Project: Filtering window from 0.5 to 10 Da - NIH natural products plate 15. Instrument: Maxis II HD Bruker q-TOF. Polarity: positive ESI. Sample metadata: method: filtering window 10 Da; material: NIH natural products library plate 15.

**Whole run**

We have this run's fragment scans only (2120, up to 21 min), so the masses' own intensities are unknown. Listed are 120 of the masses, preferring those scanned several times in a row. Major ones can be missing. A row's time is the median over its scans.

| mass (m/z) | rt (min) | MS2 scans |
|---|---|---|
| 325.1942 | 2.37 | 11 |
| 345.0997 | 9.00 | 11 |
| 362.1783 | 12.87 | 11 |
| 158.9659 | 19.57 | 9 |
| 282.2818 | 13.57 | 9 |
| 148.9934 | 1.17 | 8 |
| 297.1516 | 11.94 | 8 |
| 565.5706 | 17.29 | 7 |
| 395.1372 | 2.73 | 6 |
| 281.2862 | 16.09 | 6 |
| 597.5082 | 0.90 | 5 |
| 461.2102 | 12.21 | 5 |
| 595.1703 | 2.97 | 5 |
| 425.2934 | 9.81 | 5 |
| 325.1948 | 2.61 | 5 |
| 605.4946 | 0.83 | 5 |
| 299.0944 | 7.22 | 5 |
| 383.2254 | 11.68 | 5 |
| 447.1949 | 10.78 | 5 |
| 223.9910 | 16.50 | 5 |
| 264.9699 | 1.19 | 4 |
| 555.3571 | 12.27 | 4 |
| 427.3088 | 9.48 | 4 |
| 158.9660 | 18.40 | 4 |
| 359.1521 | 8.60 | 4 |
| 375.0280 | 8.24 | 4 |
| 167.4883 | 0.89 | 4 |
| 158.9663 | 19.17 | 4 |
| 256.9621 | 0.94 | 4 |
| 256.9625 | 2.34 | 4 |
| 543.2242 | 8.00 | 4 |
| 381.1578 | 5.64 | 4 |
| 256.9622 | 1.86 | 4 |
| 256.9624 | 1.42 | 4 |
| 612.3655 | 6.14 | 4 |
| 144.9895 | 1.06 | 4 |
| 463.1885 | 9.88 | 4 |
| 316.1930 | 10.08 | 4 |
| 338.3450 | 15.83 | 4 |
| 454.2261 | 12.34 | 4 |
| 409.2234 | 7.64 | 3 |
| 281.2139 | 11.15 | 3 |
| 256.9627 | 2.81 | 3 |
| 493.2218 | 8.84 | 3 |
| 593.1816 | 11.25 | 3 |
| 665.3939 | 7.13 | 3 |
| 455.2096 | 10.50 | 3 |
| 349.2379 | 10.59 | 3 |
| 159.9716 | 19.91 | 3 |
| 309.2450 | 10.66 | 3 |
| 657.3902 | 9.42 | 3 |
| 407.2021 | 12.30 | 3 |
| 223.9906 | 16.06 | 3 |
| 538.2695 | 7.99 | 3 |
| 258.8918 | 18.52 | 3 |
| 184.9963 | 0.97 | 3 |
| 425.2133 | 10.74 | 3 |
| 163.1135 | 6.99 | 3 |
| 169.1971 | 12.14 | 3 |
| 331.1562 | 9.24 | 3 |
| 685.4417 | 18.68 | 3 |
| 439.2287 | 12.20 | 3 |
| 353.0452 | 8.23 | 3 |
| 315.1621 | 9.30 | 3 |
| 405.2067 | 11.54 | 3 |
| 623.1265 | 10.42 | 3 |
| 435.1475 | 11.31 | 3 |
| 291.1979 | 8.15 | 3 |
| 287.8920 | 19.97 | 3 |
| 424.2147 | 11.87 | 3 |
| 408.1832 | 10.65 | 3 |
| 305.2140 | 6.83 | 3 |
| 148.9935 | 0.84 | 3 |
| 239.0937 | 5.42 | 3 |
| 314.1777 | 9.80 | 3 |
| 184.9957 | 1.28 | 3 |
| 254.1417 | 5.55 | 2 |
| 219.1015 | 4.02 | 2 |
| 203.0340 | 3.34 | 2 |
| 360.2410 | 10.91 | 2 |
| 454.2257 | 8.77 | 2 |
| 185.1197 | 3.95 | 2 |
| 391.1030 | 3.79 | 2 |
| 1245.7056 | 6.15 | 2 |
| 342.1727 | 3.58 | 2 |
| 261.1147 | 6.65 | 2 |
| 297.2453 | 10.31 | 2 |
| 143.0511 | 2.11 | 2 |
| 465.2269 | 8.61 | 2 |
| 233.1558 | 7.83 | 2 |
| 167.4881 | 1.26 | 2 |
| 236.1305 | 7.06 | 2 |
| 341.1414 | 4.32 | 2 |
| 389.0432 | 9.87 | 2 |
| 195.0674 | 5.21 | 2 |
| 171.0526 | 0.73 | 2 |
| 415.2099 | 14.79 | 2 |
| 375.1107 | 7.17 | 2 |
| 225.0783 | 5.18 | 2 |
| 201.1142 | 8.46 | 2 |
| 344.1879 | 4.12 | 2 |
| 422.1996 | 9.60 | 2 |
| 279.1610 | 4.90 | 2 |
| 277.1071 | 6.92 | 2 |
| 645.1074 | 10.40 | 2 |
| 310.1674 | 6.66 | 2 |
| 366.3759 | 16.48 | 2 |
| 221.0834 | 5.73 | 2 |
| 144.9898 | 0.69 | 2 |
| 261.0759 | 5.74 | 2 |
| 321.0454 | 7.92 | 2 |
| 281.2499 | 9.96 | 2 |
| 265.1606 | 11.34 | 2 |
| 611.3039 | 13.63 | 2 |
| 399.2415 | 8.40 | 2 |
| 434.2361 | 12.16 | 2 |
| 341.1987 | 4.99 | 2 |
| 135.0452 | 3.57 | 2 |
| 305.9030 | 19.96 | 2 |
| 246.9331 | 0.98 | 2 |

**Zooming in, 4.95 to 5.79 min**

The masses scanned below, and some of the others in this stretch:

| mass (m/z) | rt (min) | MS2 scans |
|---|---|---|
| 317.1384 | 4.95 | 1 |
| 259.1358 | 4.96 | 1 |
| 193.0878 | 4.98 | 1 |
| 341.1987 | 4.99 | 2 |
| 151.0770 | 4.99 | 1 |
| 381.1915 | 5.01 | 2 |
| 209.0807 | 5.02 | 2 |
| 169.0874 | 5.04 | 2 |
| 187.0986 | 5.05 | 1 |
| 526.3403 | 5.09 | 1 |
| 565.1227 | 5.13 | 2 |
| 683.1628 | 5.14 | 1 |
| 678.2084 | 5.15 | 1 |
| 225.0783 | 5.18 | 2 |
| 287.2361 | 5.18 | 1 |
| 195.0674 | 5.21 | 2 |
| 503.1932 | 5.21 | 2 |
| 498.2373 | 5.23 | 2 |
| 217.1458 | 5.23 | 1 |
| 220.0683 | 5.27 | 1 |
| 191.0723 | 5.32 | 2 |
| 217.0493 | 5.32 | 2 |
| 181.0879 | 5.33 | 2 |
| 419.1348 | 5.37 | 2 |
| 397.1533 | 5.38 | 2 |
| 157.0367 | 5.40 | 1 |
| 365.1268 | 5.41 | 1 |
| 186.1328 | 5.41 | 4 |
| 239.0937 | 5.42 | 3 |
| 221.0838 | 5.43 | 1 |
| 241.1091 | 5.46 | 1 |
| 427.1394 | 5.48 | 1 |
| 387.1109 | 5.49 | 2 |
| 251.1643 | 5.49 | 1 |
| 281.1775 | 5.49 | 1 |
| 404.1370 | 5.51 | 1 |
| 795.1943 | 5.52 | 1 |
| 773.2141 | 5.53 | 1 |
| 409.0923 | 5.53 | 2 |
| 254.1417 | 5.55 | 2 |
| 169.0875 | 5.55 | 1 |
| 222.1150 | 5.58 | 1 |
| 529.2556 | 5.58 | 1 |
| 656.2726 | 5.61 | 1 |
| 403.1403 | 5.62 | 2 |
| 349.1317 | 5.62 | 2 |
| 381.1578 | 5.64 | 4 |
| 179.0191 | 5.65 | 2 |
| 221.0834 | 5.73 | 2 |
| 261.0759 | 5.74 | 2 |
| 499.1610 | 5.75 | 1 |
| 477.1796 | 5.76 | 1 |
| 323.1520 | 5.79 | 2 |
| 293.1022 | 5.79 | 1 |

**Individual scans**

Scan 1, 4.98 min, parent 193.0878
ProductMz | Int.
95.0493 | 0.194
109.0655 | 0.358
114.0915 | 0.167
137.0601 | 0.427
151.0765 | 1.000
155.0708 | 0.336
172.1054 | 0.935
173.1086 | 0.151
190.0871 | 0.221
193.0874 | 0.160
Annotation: Tentative composition C11H13O3+. This ion alone may not settle the call. (p = 0.72).
Fragment ions: 95.0493 = C6H7O+ (C5H6O2 lost) | 109.0655 = C7H9O+ (C4H4O2 lost) | 137.0601 = C8H9O2+ (C3H4O lost) | 151.0765 = C9H11O2+ (C2H2O lost) | 155.0708 = C8H11O3+ (C3H2 lost) | 193.0874 = precursor

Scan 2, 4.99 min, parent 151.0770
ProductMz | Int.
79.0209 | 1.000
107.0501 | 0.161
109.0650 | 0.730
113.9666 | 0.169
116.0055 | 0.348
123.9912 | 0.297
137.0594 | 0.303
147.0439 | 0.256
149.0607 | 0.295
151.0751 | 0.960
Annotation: Tentative composition C9H11O2+. Some main peaks are unassigned, so the spectrum may be mixed.

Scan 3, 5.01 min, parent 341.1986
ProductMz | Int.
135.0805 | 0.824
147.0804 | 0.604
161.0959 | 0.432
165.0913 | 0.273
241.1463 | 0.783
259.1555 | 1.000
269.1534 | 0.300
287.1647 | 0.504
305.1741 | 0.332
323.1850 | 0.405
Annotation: Tentative composition C18H29O6+. (p = 0.85).
Fragment ions: 135.0805 = C9H11O+ | 147.0804 = C10H11O+ | 161.0959 = C11H13O+ | 165.0913 = C10H13O2+ | 259.1555 = C13H23O5+ (C5H6O lost) | 269.1534 = C18H21O2+ | 287.1647 = C18H23O3+ (3 H2O lost) | 305.1741 = C18H25O4+ (2 H2O lost) | 323.1850 = C18H27O5+ (H2O lost)

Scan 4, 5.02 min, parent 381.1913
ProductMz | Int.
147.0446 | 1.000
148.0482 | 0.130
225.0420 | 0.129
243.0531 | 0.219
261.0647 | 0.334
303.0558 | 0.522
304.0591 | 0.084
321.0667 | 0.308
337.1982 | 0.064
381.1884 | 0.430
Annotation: Composition C18H30NaO7+; not identified further. This scan alone may not settle the call.

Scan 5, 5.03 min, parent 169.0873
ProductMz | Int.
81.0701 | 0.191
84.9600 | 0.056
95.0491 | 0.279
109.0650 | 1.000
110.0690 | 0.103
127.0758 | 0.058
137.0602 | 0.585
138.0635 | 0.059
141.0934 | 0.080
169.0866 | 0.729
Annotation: Likely formula C9H12O3 ([M+H]+, ion C9H13O3+). (p = 0.91).
Fragment ions: 81.0701 = C6H9+ (C3H4O3 lost) | 95.0491 = C6H7O+ (C3H6O2 lost) | 109.0650 = C7H9O+ (C2H4O2 lost) | 127.0758 = C7H11O2+ (C2H2O lost) | 137.0602 = C8H9O2+ (CH4O lost) | 169.0866 = precursor

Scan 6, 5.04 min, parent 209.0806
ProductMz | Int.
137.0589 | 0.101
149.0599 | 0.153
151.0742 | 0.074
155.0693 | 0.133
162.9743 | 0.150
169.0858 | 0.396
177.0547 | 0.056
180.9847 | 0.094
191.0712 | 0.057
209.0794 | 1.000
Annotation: Composition C9H14NaO4+; not identified further. This ion alone may not settle the call.

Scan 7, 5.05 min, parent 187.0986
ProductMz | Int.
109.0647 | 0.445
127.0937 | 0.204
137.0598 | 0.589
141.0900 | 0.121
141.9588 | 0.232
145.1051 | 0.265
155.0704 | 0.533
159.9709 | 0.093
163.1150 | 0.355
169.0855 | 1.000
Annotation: Likely formula C9H14O4 ([M+H]+, ion C9H15O4+). (p = 0.91).
Fragment ions: 109.0647 = C7H9O+ (C2H6O3 lost) | 137.0598 = C8H9O2+ | 155.0704 = C8H11O3+ (CH4O lost) | 169.0855 = C9H13O3+ (H2O lost)

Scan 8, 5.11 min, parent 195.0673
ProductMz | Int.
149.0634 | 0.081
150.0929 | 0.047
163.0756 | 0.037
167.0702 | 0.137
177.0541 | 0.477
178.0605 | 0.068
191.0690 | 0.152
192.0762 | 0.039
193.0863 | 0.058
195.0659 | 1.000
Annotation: Likely formula C10H10O4 ([M+H]+, ion C10H11O4+). (p = 0.90).
Fragment ions: 167.0702 = C9H11O3+ (CO lost) | 177.0541 = C10H9O3+ (H2O lost) | 195.0659 = precursor

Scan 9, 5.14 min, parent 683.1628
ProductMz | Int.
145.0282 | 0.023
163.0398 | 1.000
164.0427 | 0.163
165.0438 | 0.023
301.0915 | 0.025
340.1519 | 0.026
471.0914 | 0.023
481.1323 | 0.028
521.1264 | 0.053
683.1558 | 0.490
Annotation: Likely formula C31H32O16 ([M+Na]+, ion C31H32NaO16+). (p = 0.96).
Candidates for C31H32O16 [M+Na]+, with the chance of each: CC(O)(CC(=O)O)CC(=O)OC1C(OC(=O)C=Cc2ccc(O)c(O)c2)CC(O)(C(=O)O)CC1OC(=O)C=Cc1ccc(O)c(O)c1: 17% | COC(=O)C1(O)CC(OC(=O)C=Cc2ccc(O)c(O)c2)C(OC(=O)C(C)(O)CC(=O)O)C(OC(=O)C=Cc2ccc(O)c(O)c2)C1: 16% | CC(O)(CC(=O)O)CC(=O)OC1CC(O)(C(=O)O)CC(OC(=O)C=Cc2ccc(O)c(O)c2)C1OC(=O)C=Cc1ccc(O)c(O)c1: 7% | other: 60%
Fragment ions: 163.0398 = C9H7O3+ | 521.1264 = C22H26NaO13+ | 683.1558 = precursor

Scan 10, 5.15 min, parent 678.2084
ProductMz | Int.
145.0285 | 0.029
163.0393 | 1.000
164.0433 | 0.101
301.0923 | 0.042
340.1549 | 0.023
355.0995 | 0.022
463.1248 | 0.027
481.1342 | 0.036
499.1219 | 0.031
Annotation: Comes out with scan 9, and together they fit one molecule, C31H32O16, as [M+Na]+ there and [M+NH4]+ here. So this ion is probably C31H36NO16+.
Candidates for C31H32O16 [M+NH4]+, with the chance of each: CC(O)(CC(=O)O)CC(=O)OC1C(OC(=O)C=Cc2ccc(O)c(O)c2)CC(O)(C(=O)O)CC1OC(=O)C=Cc1ccc(O)c(O)c1: 22% | CC(O)(CC(=O)O)CC(=O)OC1CC(O)(C(=O)O)CC(OC(=O)C=Cc2ccc(O)c(O)c2)C1OC(=O)C=Cc1ccc(O)c(O)c1: 15% | COC(=O)C1(O)CC(OC(=O)C=Cc2ccc(O)c(O)c2)C(OC(=O)C(C)(O)CC(=O)O)C(OC(=O)C=Cc2ccc(O)c(O)c2)C1: 3% | other: 60%
Fragment ions: 163.0393 = C9H7O3+ | 301.0923 = C13H17O8+

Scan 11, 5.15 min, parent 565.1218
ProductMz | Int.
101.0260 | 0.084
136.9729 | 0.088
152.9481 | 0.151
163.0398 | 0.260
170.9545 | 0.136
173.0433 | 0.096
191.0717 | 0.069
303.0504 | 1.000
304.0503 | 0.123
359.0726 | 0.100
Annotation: Likely formula C25H24O15 ([M+H]+, ion C25H25O15+). This scan alone may not settle the call. (p = 0.92).
Candidates for C25H24O15 [M+H]+, with the chance of each: O=C(O)CC(=O)COCC1OC(Oc2c(-c3ccc(O)c(O)c3)oc3cc(O)cc(O)c3c2=O)C(O)C(O)C1O: 7% | O=C(O)CCC(=O)OCC1OC(Oc2c(-c3ccc(O)c(O)c3)oc3cc(O)cc(O)c3c2=O)C(O)C(O)C1O (in silico): 5% | other: 88%
Fragment ions: 163.0398 = C9H7O3+ | 191.0717 = C11H11O3+ | 303.0504 = C15H11O7+

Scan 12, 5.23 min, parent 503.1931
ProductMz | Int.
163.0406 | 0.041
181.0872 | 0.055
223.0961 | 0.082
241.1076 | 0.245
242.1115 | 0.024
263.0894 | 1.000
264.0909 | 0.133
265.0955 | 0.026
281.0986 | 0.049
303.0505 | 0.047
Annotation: Composition C24H32NaO10+; not identified further. (p = 0.97).
Fragment ions: 181.0872 = C10H13O3+ | 223.0961 = C12H15O4+ | 241.1076 = C12H17O5+ | 263.0894 = C12H16NaO5+ | 303.0505 = C15H11O7+

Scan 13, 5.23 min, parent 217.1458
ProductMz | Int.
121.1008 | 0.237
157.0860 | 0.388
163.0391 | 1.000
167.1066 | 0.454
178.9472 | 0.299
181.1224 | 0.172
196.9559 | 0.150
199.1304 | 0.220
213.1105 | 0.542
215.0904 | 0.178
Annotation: Neutral losses: 2 H2O to 181.1224.

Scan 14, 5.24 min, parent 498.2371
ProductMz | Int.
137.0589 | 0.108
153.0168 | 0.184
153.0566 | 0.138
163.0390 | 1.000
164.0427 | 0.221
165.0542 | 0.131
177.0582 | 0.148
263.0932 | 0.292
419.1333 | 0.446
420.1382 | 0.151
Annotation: Composition C24H36NO10+; not identified further. This ion alone may not settle the call. (p = 0.94).
Fragment ions: 163.0390 = C9H7O3+ | 165.0542 = C9H9O3+ | 177.0582 = C13H7N+• | 263.0932 = C14H15O5+

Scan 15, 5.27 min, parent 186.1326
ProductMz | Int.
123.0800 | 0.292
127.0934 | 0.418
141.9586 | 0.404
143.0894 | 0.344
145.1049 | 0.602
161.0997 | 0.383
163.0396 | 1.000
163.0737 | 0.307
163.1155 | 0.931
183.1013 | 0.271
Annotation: No confident match or formula.

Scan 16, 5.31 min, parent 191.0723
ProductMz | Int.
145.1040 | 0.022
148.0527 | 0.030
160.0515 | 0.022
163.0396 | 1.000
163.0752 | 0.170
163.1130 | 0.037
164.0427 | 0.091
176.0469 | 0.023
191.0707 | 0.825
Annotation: Probably not a sample metabolite as such: calcium adduct ion, CaC5H15N2O3+. (p = 0.55)

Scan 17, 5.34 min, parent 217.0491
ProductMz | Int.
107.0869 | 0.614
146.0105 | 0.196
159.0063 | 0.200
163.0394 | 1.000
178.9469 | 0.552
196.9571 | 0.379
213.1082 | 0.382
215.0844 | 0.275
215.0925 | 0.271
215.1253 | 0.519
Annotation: Tentative composition C10H10NaO4+. This scan alone may not settle the call. Some main peaks are unassigned, so the spectrum may be mixed.

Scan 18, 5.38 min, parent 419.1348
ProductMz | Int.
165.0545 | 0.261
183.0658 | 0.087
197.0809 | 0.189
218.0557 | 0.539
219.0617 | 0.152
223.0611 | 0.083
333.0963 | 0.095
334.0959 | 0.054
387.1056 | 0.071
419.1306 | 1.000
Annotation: Likely formula C19H24O9 ([M+Na]+, ion C19H24NaO9+). (p = 0.95). Likely class: Benzene and substituted derivatives.
Fragment ions: 165.0545 = C9H9O3+ | 183.0658 = C9H11O4+ | 197.0809 = C10H13O4+ | 218.0557 = C10H11NaO4+• | 223.0611 = C11H11O5+ | 387.1056 = C18H20NaO8+ (CH4O lost) | 419.1306 = precursor

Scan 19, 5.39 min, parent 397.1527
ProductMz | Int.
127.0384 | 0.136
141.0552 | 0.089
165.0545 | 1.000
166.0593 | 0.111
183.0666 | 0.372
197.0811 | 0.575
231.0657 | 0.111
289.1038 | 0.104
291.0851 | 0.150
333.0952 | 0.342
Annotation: Elutes with scan 18, and the two masses fit one molecule, C19H24O9, as [M+Na]+ there and [M+H]+ here. So this ion is probably C19H25O9+.
Fragment ions: 127.0384 = C6H7O3+ | 141.0552 = C7H9O3+ | 165.0545 = C9H9O3+ | 183.0666 = C9H11O4+ | 197.0811 = C10H13O4+ | 231.0657 = C13H11O4+

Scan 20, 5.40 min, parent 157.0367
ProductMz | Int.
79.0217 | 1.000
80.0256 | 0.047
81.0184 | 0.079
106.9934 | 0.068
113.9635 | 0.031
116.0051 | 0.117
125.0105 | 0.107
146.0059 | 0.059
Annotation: Composition C4H13O2S2+; not identified further. This scan alone may not settle the call. (p = 0.97).
Fragment ions: 79.0217 = C2H7OS+ (C2H6OS lost)

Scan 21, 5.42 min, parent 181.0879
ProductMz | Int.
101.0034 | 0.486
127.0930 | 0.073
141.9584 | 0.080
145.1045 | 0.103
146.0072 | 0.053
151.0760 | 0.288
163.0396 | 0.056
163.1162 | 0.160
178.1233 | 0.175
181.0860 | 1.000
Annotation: Tentative composition C10H13O3+. Possibly formed in the source.

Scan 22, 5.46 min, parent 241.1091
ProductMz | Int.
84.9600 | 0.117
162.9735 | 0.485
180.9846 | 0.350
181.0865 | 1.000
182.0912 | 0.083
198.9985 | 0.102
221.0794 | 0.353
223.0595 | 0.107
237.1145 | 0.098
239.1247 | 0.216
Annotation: Tentative composition C12H17O5+. This ion alone may not settle the call. Some main peaks are unassigned, so the spectrum may be mixed.

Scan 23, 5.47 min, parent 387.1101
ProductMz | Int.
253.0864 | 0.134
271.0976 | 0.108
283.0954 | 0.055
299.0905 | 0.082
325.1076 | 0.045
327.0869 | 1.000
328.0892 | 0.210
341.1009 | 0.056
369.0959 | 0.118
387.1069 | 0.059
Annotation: C20H18O8, [M+H]+: 2-[3-[3-hydroxy-4-(4-hydroxyphenyl)-2,5-dimethoxyphenyl]-5-oxo-2H-furan-2-yl]acetic acid or an isomer (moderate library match). COc1cc(C2=CC(=O)OC2CC(=O)O)c(OC)c(O)c1-c1ccc(O)cc1.
Fragment ions: 253.0864 = C16H13O3+ | 271.0976 = C16H15O4+ | 299.0905 = C17H15O5+ (C3H4O3 lost) | 325.1076 = C19H17O5+ (CH2O3 lost) | 327.0869 = C18H15O6+ (C2H4O2 lost) | 341.1009 = C19H17O6+ (CH2O2 lost) | 369.0959 = C20H17O7+ (H2O lost) | 387.1069 = precursor

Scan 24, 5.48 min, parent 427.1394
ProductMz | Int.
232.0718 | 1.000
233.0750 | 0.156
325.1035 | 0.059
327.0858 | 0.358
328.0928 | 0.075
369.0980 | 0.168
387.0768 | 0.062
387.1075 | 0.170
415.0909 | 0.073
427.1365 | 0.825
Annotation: Tentative composition C21H24NaO8+. (p = 0.84).
Fragment ions: 232.0718 = C11H13NaO4+• | 427.1365 = precursor

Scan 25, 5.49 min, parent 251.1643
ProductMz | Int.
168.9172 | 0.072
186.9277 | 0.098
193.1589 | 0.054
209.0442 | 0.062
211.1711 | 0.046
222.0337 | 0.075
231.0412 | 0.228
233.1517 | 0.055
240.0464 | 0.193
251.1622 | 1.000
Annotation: Neutral losses: H2O to 233.1517.

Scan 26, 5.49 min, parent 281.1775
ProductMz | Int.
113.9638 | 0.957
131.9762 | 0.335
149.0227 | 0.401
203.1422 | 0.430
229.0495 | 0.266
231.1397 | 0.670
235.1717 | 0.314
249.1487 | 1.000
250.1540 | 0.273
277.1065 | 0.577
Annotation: Tentative composition C16H25O4+. Some main peaks are unassigned, so the spectrum may be mixed.

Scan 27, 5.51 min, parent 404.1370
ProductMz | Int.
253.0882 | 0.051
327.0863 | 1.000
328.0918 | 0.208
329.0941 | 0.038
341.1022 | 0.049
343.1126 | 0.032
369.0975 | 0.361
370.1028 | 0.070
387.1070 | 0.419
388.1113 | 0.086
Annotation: Comes out with scan 23, and together they fit one molecule, C20H18O8, as [M+H]+ there and [M+NH4]+ here. Going by this scan only: Tentatively COc1cc(C2=CC(=O)OC2CC(=O)O)c(OC)c(O)c1-c1ccc(O)cc1 (C20H18O8, [M+NH4]+). (p = 0.54).
Candidates for C20H18O8 [M+NH4]+, with the chance of each: COc1cc(C2=CC(=O)OC2CC(=O)O)c(OC)c(O)c1-c1ccc(O)cc1: 54% | Terphenolide, COc1cc(-c2ccc(O)cc2)c(OC)c(O)c1C1=CC(=O)OC1CC(=O)O: 15% | Diferulic acid, COc1cc(C=CC(=O)O)cc(-c2cc(C=CC(=O)O)cc(OC)c2O)c1O: 4% | other: 27%
Fragment ions: 327.0863 = C18H15O6+ (C2H7NO2 lost) | 341.1022 = C19H17O6+ (CH5NO2 lost) | 369.0975 = C20H17O7+ (H2O + NH3 lost) | 387.1070 = C20H19O8+ (NH3 lost)

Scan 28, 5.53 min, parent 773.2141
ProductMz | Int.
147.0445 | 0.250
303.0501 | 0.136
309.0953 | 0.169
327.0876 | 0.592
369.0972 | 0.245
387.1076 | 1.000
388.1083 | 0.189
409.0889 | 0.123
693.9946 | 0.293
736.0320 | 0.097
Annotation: Appears at about the same time as scan 23, and together they fit one molecule, C20H18O8, as [M+H]+ there and [2M+H]+ here. The ion is then C40H37O16+.
Fragment ions: 147.0445 = C9H7O2+ | 303.0501 = C15H11O7+ | 327.0876 = C18H15O6+ | 369.0972 = C20H17O7+ | 387.1076 = C20H19O8+

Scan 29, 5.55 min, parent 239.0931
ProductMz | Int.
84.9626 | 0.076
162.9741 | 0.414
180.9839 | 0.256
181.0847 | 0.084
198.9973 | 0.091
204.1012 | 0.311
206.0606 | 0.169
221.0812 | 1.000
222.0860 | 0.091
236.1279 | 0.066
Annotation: Composition C12H15O5+; not identified further. This scan alone may not settle the call.

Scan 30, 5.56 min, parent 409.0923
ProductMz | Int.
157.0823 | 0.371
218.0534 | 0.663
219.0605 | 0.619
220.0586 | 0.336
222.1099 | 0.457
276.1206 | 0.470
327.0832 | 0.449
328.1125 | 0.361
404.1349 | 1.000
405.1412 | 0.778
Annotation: Comes out with scan 23, and the two masses fit one molecule, C20H18O8, as [M+H]+ there and [M+Na]+ here. So this ion is probably C20H18NaO8+.

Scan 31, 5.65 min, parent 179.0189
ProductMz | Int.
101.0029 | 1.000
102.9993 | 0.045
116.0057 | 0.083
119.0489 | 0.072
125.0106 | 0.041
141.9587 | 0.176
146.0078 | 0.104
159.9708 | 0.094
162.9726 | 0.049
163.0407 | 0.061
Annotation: Composition C4H12NaO2S2+; not identified further. This scan alone may not settle the call. (p = 0.91).
Fragment ions: 101.0029 = C2H6NaOS+ (C2H6OS lost)

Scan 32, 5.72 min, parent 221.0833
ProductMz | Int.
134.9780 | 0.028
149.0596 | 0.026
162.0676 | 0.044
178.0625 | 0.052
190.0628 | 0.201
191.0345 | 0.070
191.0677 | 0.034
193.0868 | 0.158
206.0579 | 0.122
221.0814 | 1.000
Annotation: Tentatively 3,4,5-Trimethoxycinnamic acid, COc1cc(C=CC(=O)O)cc(OC)c1OC (C12H14O5, [M+H-H2O]+). (p = 0.64). Likely class: Cinnamic acids and derivatives.
Candidates for C12H14O5 [M+H-H2O]+, with the chance of each: 3,4,5-Trimethoxycinnamic acid, COc1cc(C=CC(=O)O)cc(OC)c1OC: 64% | (4,5,6-trimethoxy-1-benzofuran-2-yl)methanol, COc1cc2oc(CO)cc2c(OC)c1OC: 4% | 3-(2,3,6-trimethoxyphenyl)prop-2-enoic acid, COc1ccc(OC)c(OC)c1C=CC(=O)O: 3% | other: 29%
Fragment ions: 149.0596 = C9H9O2+ (C3H4O2 lost) | 162.0676 = C10H10O2+• | 178.0625 = C10H10O3+• | 190.0628 = C11H10O3+• | 191.0345 = C10H7O4+ (C2H6 lost) | 193.0868 = C11H13O3+ (CO lost) | 206.0579 = C11H10O4+• | 221.0814 = precursor

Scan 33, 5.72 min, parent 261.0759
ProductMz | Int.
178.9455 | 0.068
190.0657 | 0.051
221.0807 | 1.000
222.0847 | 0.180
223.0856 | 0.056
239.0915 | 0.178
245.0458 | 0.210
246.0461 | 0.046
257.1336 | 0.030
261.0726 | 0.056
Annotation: Appears at about the same time as scan 32, and the two masses fit one molecule, C12H14O5, as [M+H-H2O]+ there and [M+Na]+ here. Tentatively 3,4,5-Trimethoxycinnamic acid, COc1cc(C=CC(=O)O)cc(OC)c1OC (C12H14O5, [M+Na]+). (p = 0.67). Likely class: Cinnamic acids and derivatives.
Candidates for C12H14O5 [M+Na]+, with the chance of each: 3,4,5-Trimethoxycinnamic acid, COc1cc(C=CC(=O)O)cc(OC)c1OC: 67% | 3-(2,4,5-trimethoxyphenyl)prop-2-enoic acid, COc1cc(OC)c(OC)cc1C=CC(=O)O: 3% | other: 30%
Fragment ions: 221.0807 = C12H13O4+ (HNaO lost) | 261.0726 = precursor

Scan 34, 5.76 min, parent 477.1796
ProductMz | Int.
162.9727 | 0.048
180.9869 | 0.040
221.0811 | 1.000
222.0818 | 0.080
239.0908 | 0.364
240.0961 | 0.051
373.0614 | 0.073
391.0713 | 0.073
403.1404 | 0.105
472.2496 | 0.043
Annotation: Elutes with scan 32, and together they fit one molecule, C12H14O5, as [M+H-H2O]+ there and [2M+H]+ here. That would make the ion C24H29O10+.
Fragment ions: 221.0811 = C12H13O4+ | 239.0908 = C12H15O5+ | 403.1404 = C21H23O8+ (C3H6O2 lost)

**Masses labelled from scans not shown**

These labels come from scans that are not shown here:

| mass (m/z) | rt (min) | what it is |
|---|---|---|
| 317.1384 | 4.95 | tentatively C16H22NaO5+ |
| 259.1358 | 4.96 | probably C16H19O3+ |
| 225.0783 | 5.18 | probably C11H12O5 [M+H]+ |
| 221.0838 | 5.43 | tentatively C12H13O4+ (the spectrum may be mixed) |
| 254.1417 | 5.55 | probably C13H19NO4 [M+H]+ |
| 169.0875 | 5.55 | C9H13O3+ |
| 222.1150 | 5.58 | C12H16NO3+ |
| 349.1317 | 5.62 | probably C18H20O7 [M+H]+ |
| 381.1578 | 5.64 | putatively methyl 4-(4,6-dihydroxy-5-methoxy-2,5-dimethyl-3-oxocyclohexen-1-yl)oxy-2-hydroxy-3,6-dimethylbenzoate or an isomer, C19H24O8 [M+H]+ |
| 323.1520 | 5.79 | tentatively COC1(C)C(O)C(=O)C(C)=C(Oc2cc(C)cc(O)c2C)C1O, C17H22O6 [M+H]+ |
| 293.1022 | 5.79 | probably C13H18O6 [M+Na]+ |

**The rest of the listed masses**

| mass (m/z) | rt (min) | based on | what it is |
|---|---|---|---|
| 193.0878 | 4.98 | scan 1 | tentatively C11H13O3+ |
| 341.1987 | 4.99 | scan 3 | tentatively C18H29O6+ |
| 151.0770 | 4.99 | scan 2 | tentatively C9H11O2+ (the spectrum may be mixed) |
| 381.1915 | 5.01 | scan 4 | probably C18H30NaO7+ |
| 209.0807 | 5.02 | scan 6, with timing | probably [M+Na]+ of the molecule that gives 187.0986 (C9H14O4) |
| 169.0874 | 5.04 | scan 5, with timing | probably [M+H-H2O]+ of the molecule that gives 187.0986 (C9H14O4) |
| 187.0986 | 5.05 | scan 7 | probably C9H14O4 [M+H]+ |
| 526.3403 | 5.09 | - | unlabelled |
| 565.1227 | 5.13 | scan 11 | probably C25H24O15 [M+H]+ |
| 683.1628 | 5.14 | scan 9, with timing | probably [M+Na]+ of the molecule that gives 678.2084 (C31H32O16) |
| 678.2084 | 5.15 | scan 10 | probably C31H32O16 [M+NH4]+ |
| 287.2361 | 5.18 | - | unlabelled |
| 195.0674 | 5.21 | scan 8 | probably C10H10O4 [M+H]+ |
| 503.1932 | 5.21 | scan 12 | C24H32NaO10+ |
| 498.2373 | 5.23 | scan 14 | probably C24H36NO10+ |
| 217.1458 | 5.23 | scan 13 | unlabelled |
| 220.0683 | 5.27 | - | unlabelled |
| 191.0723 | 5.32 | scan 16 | probably a calcium adduct ion |
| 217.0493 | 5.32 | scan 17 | tentatively C10H10NaO4+ (the spectrum may be mixed) |
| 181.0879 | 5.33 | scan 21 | tentatively C10H13O3+ |
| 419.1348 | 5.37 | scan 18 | probably C19H24O9 [M+Na]+ |
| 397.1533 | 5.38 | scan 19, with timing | probably [M+H]+ of the molecule that gives 419.1348 (C19H24O9) |
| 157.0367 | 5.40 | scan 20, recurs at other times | probably C4H13O2S2+ (perhaps background, or a peak's tail) |
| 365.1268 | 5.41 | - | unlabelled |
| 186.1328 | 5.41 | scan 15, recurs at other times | unlabelled (perhaps background, or a peak's tail) |
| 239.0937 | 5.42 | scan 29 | probably C12H15O5+ |
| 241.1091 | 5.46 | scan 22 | tentatively C12H17O5+ (the spectrum may be mixed) |
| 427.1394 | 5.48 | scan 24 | tentatively C21H24NaO8+ |
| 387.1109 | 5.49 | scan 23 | tentatively 2-[3-[3-hydroxy-4-(4-hydroxyphenyl)-2,5-dimethoxyphenyl]-5-oxo-2H-furan-2-yl]acetic acid or an isomer, C20H18O8 [M+H]+ |
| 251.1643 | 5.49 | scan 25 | unlabelled |
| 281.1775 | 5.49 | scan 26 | tentatively C16H25O4+ (the spectrum may be mixed) |
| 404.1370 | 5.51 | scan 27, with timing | tentatively COc1cc(C2=CC(=O)OC2CC(=O)O)c(OC)c(O)c1-c1ccc(O)cc1, C20H18O8 [M+NH4]+, though it may just be [M+NH4]+ of the molecule that gives 387.1109 (C20H18O8) |
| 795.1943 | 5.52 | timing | probably [2M+Na]+ of the molecule that gives 387.1109 (C20H18O8) |
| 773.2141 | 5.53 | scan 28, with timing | probably [2M+H]+ of the molecule that gives 387.1109 (C20H18O8) |
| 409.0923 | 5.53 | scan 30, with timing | probably [M+Na]+ of the molecule that gives 387.1109 (C20H18O8) |
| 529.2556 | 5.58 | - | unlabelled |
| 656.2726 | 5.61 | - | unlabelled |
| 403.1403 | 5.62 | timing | probably [M+Na]+ of the molecule that gives 381.1578 (C19H24O8) |
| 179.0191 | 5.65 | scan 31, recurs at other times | probably C4H12NaO2S2+ (perhaps background, or a peak's tail) |
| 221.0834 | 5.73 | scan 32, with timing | probably [M+H-H2O]+ of the molecule that gives 261.0759 (tentatively 3,4,5-Trimethoxycinnamic acid) |
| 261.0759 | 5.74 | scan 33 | tentatively 3,4,5-Trimethoxycinnamic acid, C12H14O5 [M+Na]+ |
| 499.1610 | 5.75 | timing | probably [2M+Na]+ of the molecule that gives 261.0759 (tentatively 3,4,5-Trimethoxycinnamic acid) |
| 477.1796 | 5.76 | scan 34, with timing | probably [2M+H]+ of the molecule that gives 261.0759 (tentatively 3,4,5-Trimethoxycinnamic acid) |

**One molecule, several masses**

- At 5.05 min, 3 masses probably come from one molecule, C9H14O4: 187.0986 [M+H]+, 209.0807 [M+Na]+ and 169.0874 [M+H-H2O]+.
- At 5.15 min, 2 masses probably come from one molecule, C31H32O16: 678.2084 [M+NH4]+ and 683.1628 [M+Na]+.
- At 5.37 min, 2 masses probably come from one molecule, C19H24O9: 419.1348 [M+Na]+ and 397.1533 [M+H]+.
- At 5.49 min, 4 masses probably come from one molecule, tentatively 2-[3-[3-hydroxy-4-(4-hydroxyphenyl)-2,5-dimethoxyphenyl]-5-oxo-2H-furan-2-yl]acetic acid or an isomer (C20H18O8): 387.1109 [M+H]+, 409.0923 [M+Na]+, 773.2141 [2M+H]+ and 795.1943 [2M+Na]+.
- At 5.64 min, 2 masses probably come from one molecule, putatively methyl 4-(4,6-dihydroxy-5-methoxy-2,5-dimethyl-3-oxocyclohexen-1-yl)oxy-2-hydroxy-3,6-dimethylbenzoate or an isomer (C19H24O8): 381.1578 [M+H]+ and 403.1403 [M+Na]+.
- At 5.74 min, 4 masses probably come from one molecule, tentatively 3,4,5-Trimethoxycinnamic acid (C12H14O5): 261.0759 [M+Na]+, 221.0834 [M+H-H2O]+, 477.1796 [2M+H]+ and 499.1610 [2M+Na]+.